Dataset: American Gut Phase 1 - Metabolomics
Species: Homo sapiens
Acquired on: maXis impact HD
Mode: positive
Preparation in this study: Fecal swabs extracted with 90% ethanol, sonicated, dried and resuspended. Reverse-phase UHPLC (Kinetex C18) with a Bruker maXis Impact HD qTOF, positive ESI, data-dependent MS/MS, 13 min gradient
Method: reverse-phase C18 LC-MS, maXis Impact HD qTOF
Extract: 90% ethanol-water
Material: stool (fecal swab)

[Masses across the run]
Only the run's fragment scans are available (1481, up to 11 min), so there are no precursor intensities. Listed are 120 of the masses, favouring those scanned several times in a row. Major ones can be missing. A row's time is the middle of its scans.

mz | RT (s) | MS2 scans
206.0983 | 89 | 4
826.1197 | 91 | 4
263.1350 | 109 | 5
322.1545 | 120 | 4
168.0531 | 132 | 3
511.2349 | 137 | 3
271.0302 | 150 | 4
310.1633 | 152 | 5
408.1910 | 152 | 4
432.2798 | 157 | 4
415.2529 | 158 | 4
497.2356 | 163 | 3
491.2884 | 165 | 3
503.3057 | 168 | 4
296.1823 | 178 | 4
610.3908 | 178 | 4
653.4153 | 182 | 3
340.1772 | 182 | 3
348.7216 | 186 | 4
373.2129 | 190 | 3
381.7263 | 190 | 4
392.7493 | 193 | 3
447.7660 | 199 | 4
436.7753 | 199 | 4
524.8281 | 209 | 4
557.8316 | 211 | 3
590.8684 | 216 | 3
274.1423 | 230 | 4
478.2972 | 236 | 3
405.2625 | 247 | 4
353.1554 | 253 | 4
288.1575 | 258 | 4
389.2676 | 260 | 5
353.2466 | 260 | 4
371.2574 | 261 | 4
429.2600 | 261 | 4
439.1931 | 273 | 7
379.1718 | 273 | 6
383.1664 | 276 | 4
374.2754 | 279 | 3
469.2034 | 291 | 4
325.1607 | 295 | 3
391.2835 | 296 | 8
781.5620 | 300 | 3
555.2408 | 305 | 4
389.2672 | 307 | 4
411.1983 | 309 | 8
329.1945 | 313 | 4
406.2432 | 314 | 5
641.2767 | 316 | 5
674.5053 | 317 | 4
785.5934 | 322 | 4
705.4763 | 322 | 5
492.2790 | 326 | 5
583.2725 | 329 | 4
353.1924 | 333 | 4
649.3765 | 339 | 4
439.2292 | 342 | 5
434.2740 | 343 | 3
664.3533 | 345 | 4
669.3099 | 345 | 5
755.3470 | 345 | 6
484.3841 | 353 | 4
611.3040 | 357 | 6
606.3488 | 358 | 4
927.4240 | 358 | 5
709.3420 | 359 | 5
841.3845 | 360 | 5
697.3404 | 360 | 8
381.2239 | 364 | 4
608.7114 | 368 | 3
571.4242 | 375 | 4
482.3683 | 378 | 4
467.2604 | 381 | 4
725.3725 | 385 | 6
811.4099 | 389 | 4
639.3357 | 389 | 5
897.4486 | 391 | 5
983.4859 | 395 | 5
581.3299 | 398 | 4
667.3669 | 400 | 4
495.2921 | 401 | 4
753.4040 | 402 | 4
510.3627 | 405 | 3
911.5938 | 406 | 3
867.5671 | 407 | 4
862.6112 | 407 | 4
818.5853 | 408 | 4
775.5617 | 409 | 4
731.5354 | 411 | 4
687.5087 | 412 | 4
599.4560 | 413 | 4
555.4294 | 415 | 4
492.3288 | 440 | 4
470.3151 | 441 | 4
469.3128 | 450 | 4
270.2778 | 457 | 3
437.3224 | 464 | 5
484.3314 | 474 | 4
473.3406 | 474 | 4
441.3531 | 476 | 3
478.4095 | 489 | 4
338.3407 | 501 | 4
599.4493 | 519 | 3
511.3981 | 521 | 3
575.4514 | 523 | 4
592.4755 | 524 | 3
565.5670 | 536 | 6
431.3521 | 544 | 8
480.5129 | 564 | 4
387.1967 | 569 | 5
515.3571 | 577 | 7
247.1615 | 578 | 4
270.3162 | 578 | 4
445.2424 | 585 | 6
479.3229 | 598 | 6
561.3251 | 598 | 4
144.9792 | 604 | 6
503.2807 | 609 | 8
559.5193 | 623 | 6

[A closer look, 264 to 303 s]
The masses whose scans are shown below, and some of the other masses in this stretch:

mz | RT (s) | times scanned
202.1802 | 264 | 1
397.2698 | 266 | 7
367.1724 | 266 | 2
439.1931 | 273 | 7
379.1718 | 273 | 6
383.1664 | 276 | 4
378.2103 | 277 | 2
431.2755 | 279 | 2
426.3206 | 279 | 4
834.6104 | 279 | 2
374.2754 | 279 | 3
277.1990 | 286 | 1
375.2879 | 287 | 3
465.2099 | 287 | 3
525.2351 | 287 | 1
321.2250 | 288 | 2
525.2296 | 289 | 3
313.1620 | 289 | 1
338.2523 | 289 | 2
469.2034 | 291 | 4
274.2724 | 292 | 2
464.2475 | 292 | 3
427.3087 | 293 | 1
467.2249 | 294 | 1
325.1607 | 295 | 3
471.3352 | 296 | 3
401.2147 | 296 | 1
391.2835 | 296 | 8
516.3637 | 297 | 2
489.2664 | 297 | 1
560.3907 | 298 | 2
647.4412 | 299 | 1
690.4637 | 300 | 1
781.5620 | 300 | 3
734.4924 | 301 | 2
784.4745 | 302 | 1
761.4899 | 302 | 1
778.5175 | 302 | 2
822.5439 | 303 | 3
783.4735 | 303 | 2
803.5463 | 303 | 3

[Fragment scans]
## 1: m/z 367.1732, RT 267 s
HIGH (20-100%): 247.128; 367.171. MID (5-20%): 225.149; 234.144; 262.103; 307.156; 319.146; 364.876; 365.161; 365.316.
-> Tentative composition C17H28NaO7+. This scan alone may not settle the call.

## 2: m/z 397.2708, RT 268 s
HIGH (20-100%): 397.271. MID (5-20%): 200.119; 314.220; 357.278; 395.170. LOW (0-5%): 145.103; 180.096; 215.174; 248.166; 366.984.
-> Tentative composition C26H37O3+. This scan alone may not settle the call.

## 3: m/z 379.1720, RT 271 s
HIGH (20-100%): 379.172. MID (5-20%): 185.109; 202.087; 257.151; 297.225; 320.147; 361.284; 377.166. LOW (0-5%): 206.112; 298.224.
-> Tentative composition C18H28NaO7+. This scan alone may not settle the call.

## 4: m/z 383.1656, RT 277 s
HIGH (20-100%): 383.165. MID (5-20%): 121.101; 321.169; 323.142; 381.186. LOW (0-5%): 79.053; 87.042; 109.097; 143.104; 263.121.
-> Tentative composition C17H28NaO8+. This scan alone may not settle the call.

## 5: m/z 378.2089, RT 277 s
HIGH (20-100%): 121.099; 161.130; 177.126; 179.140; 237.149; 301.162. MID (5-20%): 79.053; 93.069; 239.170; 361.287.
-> Tentative composition C21H32NO3S+. This scan alone may not settle the call. Much of the strong signal is not assigned to this ion.

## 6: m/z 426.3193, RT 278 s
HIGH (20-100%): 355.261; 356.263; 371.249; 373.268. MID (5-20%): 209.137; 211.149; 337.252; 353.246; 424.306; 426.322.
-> [M+NH4]+ of C24H40O5; a weak lead is cholic acid, CC(CCC(=O)O)C1CCC2C3C(O)CC4CC(O)CCC4(C)C3CC(O)C12C or something close to it.

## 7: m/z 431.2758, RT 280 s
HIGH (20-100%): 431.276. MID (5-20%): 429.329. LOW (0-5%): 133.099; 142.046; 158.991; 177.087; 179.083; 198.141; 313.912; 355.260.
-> Comes out with scan 6, and together they fit one molecule, C24H40O5, as [M+NH4]+ there and [M+Na]+ here. So this ion is probably C24H40NaO5+.

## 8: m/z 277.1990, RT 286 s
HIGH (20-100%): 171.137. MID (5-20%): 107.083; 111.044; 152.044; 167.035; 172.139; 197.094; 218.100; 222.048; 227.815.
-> Tentative composition C14H29O5+. This scan alone may not settle the call. (p = 0.77).
Peaks:
  171.137 = C10H19O2+ loss of C4H10O3
  111.044 = C6H7O2+

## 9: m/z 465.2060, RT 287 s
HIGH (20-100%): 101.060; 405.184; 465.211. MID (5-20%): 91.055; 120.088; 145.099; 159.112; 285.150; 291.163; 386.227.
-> Tentative composition C22H34NaO9+. This scan alone may not settle the call.

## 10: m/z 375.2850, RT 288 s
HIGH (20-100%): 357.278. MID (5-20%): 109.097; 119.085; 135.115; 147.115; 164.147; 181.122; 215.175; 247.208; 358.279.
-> Fragments with one fitting formula: 119.085 C9H11+. No formula scored well. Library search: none.

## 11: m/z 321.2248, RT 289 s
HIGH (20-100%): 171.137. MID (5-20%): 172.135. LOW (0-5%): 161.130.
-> The ion is C16H33O6+. This scan alone may not settle the call.

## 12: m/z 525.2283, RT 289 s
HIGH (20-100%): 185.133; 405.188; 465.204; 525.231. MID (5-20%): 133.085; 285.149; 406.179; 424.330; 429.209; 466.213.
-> Tentative composition C24H38NaO11+. This scan alone may not settle the call.

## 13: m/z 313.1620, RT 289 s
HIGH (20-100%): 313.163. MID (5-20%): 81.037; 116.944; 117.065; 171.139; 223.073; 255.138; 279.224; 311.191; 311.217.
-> Tentative composition C14H26NaO6+. Another ion of the same compound would help confirm this.

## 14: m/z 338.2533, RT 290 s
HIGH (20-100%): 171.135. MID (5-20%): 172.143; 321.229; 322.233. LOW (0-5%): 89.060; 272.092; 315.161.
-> The ion is C16H36NO6+. Another ion of the same compound would help confirm this. Much of the strong signal is not assigned to this ion.

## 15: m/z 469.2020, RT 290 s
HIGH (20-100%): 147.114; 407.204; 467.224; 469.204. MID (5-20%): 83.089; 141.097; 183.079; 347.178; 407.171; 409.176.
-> Tentative composition C21H34NaO10+. This scan alone may not settle the call.

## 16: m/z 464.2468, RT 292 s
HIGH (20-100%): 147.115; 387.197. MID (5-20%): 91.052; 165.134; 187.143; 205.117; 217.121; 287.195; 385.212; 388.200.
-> Tentative composition C21H38NO10+. This scan alone may not settle the call. Much of the strong signal is not assigned to this ion.

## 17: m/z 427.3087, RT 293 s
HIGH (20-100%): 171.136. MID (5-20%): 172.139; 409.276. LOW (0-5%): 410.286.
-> Candidate ion formulas, none certain: C25H39N4O2+, score 0.14; C22H43N4O2S+, score 0.11. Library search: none.

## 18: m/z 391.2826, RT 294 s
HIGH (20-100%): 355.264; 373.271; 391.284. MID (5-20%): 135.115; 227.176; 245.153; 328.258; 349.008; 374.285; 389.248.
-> Tentative composition C24H39O4+.

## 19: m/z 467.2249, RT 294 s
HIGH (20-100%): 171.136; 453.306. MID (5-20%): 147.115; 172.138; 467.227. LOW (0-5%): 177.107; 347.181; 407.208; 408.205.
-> Tentative composition C22H36NaO9+. This scan alone may not settle the call. Much of the strong signal is not assigned to this ion.

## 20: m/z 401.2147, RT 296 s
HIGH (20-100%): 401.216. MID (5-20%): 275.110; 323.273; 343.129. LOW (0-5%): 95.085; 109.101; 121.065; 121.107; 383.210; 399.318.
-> The ion is C18H34NaO8+. This scan alone may not settle the call.

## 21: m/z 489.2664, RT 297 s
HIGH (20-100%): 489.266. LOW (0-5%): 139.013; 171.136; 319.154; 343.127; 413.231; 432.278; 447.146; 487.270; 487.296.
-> Tentative composition C22H42NaO10+. This scan alone may not settle the call.

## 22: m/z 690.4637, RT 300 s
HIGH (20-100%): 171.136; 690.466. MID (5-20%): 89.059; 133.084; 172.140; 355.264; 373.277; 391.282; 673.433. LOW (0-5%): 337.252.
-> The ion is C32H68NO14+. Much of the strong signal is not assigned to this ion.

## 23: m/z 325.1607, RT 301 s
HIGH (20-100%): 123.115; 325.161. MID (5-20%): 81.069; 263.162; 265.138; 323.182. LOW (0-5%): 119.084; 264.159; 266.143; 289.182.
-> Tentative composition C15H26NaO6+. This scan alone may not settle the call.

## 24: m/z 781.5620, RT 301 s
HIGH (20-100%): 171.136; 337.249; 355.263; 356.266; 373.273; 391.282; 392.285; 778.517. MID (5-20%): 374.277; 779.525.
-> The ion is C48H77O8+. This scan alone may not settle the call. (p = 0.97).
Peaks:
  391.282 = C24H39O4+
  373.273 = C24H37O3+
  355.263 = C24H35O2+

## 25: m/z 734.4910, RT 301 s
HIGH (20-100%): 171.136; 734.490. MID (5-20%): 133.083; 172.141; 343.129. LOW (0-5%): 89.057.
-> Tentative composition C34H72NO15+. Another ion of the same compound would help confirm this.

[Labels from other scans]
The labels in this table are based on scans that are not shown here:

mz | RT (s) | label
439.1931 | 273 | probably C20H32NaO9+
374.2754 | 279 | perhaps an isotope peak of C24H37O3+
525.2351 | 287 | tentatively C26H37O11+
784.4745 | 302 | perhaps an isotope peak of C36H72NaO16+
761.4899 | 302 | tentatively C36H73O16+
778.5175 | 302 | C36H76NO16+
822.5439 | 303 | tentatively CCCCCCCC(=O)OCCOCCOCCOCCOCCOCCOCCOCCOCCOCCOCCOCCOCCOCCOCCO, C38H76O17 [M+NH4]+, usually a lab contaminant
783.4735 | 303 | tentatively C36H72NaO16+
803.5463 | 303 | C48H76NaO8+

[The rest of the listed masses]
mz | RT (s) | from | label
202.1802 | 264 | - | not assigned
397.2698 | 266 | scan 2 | tentatively C26H37O3+
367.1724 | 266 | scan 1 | tentatively C17H28NaO7+
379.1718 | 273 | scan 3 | tentatively C18H28NaO7+
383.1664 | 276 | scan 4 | tentatively C17H28NaO8+
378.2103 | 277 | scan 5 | tentatively C21H32NO3S+ (the spectrum may be mixed)
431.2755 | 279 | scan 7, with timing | probably [M+Na]+ of the molecule that gives 426.3206 (tentatively cholic acid or an isomer)
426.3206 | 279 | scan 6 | tentatively cholic acid or an isomer, C24H40O5 [M+NH4]+
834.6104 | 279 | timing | probably [2M+NH4]+ of the molecule that gives 426.3206 (tentatively cholic acid or an isomer)
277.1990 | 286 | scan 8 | tentatively C14H29O5+
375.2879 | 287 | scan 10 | not assigned
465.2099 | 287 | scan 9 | tentatively C22H34NaO9+
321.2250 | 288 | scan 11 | probably C16H33O6+
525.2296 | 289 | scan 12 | tentatively C24H38NaO11+
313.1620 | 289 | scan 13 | tentatively C14H26NaO6+
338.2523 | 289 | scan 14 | probably C16H36NO6+ (the spectrum may be mixed)
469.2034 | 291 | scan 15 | tentatively C21H34NaO10+
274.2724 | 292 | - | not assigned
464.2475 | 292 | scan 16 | tentatively C21H38NO10+ (the spectrum may be mixed)
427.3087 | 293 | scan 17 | not assigned
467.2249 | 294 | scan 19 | tentatively C22H36NaO9+ (the spectrum may be mixed)
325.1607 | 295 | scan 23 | tentatively C15H26NaO6+
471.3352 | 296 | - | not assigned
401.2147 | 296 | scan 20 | probably C18H34NaO8+
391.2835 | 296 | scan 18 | tentatively C24H39O4+
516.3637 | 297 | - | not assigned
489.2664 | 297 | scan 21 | tentatively C22H42NaO10+
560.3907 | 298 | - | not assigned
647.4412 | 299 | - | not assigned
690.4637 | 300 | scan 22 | probably C32H68NO14+ (the spectrum may be mixed)
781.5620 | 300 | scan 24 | probably C48H77O8+
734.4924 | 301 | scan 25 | tentatively C34H72NO15+

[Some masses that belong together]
- At 279 s, 3 masses probably come from one molecule, tentatively cholic acid or an isomer (C24H40O5): 426.3206 [M+NH4]+, 431.2755 [M+Na]+ and 834.6104 [2M+NH4]+.